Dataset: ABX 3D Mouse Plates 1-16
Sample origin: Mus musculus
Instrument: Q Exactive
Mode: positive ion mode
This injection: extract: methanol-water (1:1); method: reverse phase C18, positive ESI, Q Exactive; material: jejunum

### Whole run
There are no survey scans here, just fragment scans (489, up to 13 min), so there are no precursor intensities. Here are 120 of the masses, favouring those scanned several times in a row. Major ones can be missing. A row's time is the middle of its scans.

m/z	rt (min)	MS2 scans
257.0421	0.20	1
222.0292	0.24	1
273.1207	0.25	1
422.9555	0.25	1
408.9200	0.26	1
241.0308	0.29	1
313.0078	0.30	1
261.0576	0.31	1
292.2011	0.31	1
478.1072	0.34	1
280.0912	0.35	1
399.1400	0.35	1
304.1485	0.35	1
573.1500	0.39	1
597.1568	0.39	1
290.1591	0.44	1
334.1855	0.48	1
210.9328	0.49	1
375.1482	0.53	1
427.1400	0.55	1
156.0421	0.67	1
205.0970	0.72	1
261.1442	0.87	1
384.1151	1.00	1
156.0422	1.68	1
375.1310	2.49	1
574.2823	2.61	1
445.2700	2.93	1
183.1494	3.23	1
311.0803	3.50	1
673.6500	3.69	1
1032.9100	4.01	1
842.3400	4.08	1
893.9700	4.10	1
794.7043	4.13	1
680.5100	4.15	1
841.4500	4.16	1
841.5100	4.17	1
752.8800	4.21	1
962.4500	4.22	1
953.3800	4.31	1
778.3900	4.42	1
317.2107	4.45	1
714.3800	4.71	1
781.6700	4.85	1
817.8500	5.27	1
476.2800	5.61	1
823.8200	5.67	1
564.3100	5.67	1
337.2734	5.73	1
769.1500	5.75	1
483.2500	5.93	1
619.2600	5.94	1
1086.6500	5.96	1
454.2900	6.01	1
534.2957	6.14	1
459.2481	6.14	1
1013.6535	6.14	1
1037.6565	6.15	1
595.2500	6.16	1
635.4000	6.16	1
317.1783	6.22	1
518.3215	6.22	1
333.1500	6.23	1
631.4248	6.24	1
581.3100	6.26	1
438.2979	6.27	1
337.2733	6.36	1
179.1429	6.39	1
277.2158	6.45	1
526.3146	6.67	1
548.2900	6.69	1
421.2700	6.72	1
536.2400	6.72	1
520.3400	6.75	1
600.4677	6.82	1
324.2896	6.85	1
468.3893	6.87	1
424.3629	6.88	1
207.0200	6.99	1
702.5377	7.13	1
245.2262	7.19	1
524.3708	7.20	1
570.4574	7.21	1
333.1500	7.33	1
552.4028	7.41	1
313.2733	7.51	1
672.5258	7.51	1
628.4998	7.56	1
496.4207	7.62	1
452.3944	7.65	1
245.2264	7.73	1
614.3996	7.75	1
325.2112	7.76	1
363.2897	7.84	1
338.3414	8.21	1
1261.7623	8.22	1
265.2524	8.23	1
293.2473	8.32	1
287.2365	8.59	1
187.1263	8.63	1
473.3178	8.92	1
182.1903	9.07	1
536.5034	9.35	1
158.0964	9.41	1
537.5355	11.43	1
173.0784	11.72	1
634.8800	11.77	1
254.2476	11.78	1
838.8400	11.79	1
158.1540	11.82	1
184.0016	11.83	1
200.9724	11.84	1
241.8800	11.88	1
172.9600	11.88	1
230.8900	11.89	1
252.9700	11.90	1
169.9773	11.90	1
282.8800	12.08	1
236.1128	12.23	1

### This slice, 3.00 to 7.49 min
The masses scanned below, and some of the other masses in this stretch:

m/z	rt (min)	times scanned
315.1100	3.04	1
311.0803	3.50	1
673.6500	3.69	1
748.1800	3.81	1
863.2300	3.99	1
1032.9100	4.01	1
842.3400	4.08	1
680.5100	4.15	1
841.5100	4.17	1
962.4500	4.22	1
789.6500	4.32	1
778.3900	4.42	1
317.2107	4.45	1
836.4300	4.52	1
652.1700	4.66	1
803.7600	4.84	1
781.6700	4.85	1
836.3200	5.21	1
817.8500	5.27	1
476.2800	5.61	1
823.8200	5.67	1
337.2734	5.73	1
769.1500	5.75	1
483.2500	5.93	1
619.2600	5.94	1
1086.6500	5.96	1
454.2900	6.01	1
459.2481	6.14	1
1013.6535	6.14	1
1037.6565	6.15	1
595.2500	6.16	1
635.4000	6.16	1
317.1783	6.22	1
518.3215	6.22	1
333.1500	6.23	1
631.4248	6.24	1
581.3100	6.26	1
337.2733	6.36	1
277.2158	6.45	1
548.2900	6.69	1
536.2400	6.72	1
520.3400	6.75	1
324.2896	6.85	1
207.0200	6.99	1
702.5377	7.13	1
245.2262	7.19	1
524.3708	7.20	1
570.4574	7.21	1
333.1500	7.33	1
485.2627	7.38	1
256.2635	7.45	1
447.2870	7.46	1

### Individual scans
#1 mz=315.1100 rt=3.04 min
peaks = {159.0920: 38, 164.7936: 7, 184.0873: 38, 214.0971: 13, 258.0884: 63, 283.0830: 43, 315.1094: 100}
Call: C15H15N4O4+; most likely C15H14N4O4 as [M+H]+. No structure assigned. Class: Pteridines and derivatives.
Annotated peaks: 315.1094 = C15H15N4O4+ precursor | 283.0830 = C14H11N4O3+ loss of CH4O | 214.0971 = C12H12N3O+ | 184.0873 = C11H10N3+ | 159.0920 = C10H11N2+

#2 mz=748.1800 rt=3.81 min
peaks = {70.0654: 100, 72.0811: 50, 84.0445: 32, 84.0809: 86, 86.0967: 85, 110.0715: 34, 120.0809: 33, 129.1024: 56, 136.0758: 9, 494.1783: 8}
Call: Low-mass fragments fit 136.0758 C8H10NO+, 129.1024 C6H13N2O+, 120.0809 C8H10N+, 110.0715 C5H8N3+, 86.0967 C5H12N+, 84.0809 C5H10N+, 84.0445 C4H6NO+, 72.0811 C4H10N+, 70.0654 C4H8N+. Commonly read as 120.0809 (phenylalanine immonium), 110.0715 (histidine immonium), 86.0967 (leucine or isoleucine immonium), though other structures fit.

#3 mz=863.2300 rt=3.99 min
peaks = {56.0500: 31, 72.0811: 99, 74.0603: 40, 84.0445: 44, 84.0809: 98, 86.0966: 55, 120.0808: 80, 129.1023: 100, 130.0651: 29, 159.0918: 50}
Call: Low-mass fragments fit 159.0918 C10H11N2+, 130.0651 C9H8N+, 129.1023 C6H13N2O+, 120.0808 C8H10N+, 86.0966 C5H12N+, 84.0809 C5H10N+, 84.0445 C4H6NO+, 74.0603 C3H8NO+, 72.0811 C4H10N+, 56.0500 C3H6N+. Commonly read as 159.0918 (tryptophan immonium), 130.0651 (indole methylene), 120.0808 (phenylalanine immonium), though other structures fit.

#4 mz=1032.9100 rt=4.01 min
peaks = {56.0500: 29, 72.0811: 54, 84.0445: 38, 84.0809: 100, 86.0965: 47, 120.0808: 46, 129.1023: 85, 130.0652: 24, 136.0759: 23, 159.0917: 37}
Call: Low-mass fragments fit 159.0917 C10H11N2+, 136.0759 C8H10NO+, 130.0652 C9H8N+, 129.1023 C6H13N2O+, 120.0808 C8H10N+, 86.0965 C5H12N+, 84.0809 C5H10N+, 84.0445 C4H6NO+, 72.0811 C4H10N+, 56.0500 C3H6N+. Commonly read as 159.0917 (tryptophan immonium), 136.0759 (tyrosine immonium), 130.0652 (indole methylene), though other structures fit.

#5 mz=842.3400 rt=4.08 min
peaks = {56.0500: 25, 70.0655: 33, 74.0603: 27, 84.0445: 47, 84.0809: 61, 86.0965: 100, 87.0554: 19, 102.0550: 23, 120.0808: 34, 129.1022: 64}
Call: Low-mass fragments fit 129.1022 C6H13N2O+, 120.0808 C8H10N+, 102.0550 C4H8NO2+, 87.0554 C3H7N2O+, 86.0965 C5H12N+, 84.0809 C5H10N+, 84.0445 C4H6NO+, 74.0603 C3H8NO+, 70.0655 C4H8N+, 56.0500 C3H6N+. Commonly read as 120.0808 (phenylalanine immonium), 86.0965 (leucine or isoleucine immonium), 84.0809 (lysine or pipecolate immonium), though other structures fit.

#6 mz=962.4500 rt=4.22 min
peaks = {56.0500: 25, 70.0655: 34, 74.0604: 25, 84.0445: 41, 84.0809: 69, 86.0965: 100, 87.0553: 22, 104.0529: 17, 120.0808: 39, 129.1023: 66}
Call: Low-mass fragments fit 129.1023 C6H13N2O+, 120.0808 C8H10N+, 87.0553 C3H7N2O+, 86.0965 C5H12N+, 84.0809 C5H10N+, 84.0445 C4H6NO+, 74.0604 C3H8NO+, 70.0655 C4H8N+, 56.0500 C3H6N+. Commonly read as 120.0808 (phenylalanine immonium), 86.0965 (leucine or isoleucine immonium), 84.0809 (lysine or pipecolate immonium), though other structures fit.

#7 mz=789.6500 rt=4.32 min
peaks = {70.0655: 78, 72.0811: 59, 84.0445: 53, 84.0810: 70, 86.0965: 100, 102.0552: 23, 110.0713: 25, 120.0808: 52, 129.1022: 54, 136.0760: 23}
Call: Low-mass fragments fit 136.0760 C8H10NO+, 129.1022 C6H13N2O+, 120.0808 C8H10N+, 110.0713 C5H8N3+, 102.0552 C4H8NO2+, 86.0965 C5H12N+, 84.0810 C5H10N+, 84.0445 C4H6NO+, 72.0811 C4H10N+, 70.0655 C4H8N+. Commonly read as 136.0760 (tyrosine immonium), 120.0808 (phenylalanine immonium), 110.0713 (histidine immonium), though other structures fit.

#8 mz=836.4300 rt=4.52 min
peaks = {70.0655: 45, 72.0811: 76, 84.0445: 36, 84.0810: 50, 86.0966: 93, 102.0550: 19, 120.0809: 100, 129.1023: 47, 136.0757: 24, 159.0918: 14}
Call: Low-mass fragments fit 159.0918 C10H11N2+, 136.0757 C8H10NO+, 129.1023 C6H13N2O+, 120.0809 C8H10N+, 102.0550 C4H8NO2+, 86.0966 C5H12N+, 84.0810 C5H10N+, 84.0445 C4H6NO+, 72.0811 C4H10N+, 70.0655 C4H8N+. Commonly read as 136.0757 (tyrosine immonium), 120.0809 (phenylalanine immonium), 86.0966 (leucine or isoleucine immonium), though other structures fit.

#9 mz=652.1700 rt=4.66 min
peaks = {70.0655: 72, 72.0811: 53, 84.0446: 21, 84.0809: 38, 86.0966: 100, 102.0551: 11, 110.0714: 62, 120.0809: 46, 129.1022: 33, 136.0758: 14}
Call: Low-mass fragments fit 136.0758 C8H10NO+, 129.1022 C6H13N2O+, 120.0809 C8H10N+, 110.0714 C5H8N3+, 102.0551 C4H8NO2+, 86.0966 C5H12N+, 84.0809 C5H10N+, 84.0446 C4H6NO+, 72.0811 C4H10N+, 70.0655 C4H8N+. Commonly read as 120.0809 (phenylalanine immonium), 110.0714 (histidine immonium), 86.0966 (leucine or isoleucine immonium), though other structures fit.

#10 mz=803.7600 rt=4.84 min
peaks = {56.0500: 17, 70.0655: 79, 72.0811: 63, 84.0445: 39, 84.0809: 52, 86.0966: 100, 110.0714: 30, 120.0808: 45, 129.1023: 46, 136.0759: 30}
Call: Low-mass fragments fit 136.0759 C8H10NO+, 129.1023 C6H13N2O+, 120.0808 C8H10N+, 110.0714 C5H8N3+, 86.0966 C5H12N+, 84.0809 C5H10N+, 84.0445 C4H6NO+, 72.0811 C4H10N+, 70.0655 C4H8N+, 56.0500 C3H6N+. Commonly read as 136.0759 (tyrosine immonium), 120.0808 (phenylalanine immonium), 110.0714 (histidine immonium), though other structures fit.

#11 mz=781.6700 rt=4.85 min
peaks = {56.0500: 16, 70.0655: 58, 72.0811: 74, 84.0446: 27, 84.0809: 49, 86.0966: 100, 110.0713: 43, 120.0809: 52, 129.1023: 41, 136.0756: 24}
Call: Low-mass fragments fit 136.0756 C8H10NO+, 129.1023 C6H13N2O+, 120.0809 C8H10N+, 110.0713 C5H8N3+, 86.0966 C5H12N+, 84.0809 C5H10N+, 84.0446 C4H6NO+, 72.0811 C4H10N+, 70.0655 C4H8N+, 56.0500 C3H6N+. Commonly read as 136.0756 (tyrosine immonium), 120.0809 (phenylalanine immonium), 110.0713 (histidine immonium), though other structures fit.

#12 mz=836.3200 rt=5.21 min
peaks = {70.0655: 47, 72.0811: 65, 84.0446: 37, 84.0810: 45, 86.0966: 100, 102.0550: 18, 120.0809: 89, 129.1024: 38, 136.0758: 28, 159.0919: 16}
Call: Low-mass fragments fit 159.0919 C10H11N2+, 136.0758 C8H10NO+, 129.1024 C6H13N2O+, 120.0809 C8H10N+, 102.0550 C4H8NO2+, 86.0966 C5H12N+, 84.0810 C5H10N+, 84.0446 C4H6NO+, 72.0811 C4H10N+, 70.0655 C4H8N+. Commonly read as 159.0919 (tryptophan immonium), 136.0758 (tyrosine immonium), 120.0809 (phenylalanine immonium), though other structures fit.

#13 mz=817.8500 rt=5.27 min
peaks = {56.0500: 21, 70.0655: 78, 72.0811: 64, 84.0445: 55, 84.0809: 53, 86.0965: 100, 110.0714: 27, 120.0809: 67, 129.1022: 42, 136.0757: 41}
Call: Low-mass fragments fit 136.0757 C8H10NO+, 129.1022 C6H13N2O+, 120.0809 C8H10N+, 110.0714 C5H8N3+, 86.0965 C5H12N+, 84.0809 C5H10N+, 84.0445 C4H6NO+, 72.0811 C4H10N+, 70.0655 C4H8N+, 56.0500 C3H6N+. Commonly read as 136.0757 (tyrosine immonium), 120.0809 (phenylalanine immonium), 110.0714 (histidine immonium), though other structures fit.

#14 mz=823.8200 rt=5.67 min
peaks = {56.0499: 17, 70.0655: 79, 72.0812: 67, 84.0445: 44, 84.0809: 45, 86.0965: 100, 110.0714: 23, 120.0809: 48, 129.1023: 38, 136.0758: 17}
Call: Low-mass fragments fit 136.0758 C8H10NO+, 129.1023 C6H13N2O+, 120.0809 C8H10N+, 110.0714 C5H8N3+, 86.0965 C5H12N+, 84.0809 C5H10N+, 84.0445 C4H6NO+, 72.0812 C4H10N+, 70.0655 C4H8N+, 56.0499 C3H6N+. Commonly read as 136.0758 (tyrosine immonium), 120.0809 (phenylalanine immonium), 110.0714 (histidine immonium), though other structures fit.

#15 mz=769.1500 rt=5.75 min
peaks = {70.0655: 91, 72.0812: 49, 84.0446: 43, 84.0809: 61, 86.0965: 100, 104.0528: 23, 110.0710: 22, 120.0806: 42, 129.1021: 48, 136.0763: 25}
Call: Low-mass fragments fit 136.0763 C8H10NO+, 129.1021 C6H13N2O+, 120.0806 C8H10N+, 110.0710 C5H8N3+, 86.0965 C5H12N+, 84.0809 C5H10N+, 84.0446 C4H6NO+, 72.0812 C4H10N+, 70.0655 C4H8N+. Commonly read as 136.0763 (tyrosine immonium), 120.0806 (phenylalanine immonium), 110.0710 (histidine immonium), though other structures fit.

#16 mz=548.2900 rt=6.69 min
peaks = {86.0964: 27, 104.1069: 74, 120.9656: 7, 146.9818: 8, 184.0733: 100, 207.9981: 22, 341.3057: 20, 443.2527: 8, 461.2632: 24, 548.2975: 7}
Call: Low-mass fragments fit 104.1069 C5H14NO+, 86.0964 C5H12N+. Commonly read as 104.1069 (choline), though other structures fit.

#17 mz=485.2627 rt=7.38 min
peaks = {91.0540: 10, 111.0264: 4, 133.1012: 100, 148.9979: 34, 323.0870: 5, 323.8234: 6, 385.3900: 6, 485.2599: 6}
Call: Best ion formula, uncertain: C23H43NaO7P+. This ion alone may not settle the call.
Annotated peaks: 485.2599 = C23H43NaO7P+ precursor | 148.9979 = C2H7NaO4P+ | 133.1012 = C10H13+ | 91.0540 = C7H7+

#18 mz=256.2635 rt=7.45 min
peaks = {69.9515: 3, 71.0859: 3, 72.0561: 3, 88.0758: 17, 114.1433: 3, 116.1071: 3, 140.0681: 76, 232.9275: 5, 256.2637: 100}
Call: C16H34NO+; most likely C16H33NO as [M+H]+. No structure assigned.

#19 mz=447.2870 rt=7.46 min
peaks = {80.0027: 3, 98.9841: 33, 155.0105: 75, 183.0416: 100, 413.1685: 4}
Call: Best ion formula, uncertain: C23H44O6P+. This ion alone may not settle the call.
Annotated peaks: 183.0416 = C5H12O5P+ | 155.0105 = C3H8O5P+ | 98.9841 = H4O4P+

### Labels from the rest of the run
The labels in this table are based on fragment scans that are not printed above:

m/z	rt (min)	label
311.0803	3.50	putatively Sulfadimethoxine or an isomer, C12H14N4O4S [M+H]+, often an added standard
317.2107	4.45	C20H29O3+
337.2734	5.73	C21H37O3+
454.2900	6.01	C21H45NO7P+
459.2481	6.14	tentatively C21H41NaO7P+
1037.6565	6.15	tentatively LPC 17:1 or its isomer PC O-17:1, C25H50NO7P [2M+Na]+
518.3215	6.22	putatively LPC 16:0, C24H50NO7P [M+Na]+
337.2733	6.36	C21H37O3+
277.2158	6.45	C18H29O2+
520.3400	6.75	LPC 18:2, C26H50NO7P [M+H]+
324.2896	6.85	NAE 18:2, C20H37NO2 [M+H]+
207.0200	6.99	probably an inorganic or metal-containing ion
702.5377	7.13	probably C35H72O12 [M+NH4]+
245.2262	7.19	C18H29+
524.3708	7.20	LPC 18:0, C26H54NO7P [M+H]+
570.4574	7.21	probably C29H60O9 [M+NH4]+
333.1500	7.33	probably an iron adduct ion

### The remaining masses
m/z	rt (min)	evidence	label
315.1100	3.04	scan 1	probably C15H14N4O4 [M+H]+
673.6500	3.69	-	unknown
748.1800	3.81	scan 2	unknown
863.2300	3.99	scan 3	unknown
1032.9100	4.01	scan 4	unknown
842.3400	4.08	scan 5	unknown
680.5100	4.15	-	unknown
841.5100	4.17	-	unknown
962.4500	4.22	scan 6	unknown
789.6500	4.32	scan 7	unknown
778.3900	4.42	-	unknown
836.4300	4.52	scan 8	unknown
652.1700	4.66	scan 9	unknown
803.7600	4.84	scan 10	unknown
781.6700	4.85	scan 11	unknown
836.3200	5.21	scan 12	unknown
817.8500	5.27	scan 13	unknown
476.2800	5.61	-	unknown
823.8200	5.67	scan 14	unknown
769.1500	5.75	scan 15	unknown
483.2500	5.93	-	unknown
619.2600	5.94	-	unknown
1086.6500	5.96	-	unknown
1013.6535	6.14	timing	probably [2M+Na]+ of the molecule that gives 518.3215 (putatively LPC 16:0)
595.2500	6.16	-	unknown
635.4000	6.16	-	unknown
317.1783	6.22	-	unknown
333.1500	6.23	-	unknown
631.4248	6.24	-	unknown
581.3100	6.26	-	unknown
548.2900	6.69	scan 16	unknown
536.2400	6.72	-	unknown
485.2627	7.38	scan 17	tentatively C23H43NaO7P+
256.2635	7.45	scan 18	probably C16H33NO [M+H]+
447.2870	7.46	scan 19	tentatively C23H44O6P+

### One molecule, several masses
- At 6.22 min, 2 masses probably come from one molecule, putatively LPC 16:0 (C24H50NO7P): 518.3215 [M+Na]+ and 1013.6535 [2M+Na]+.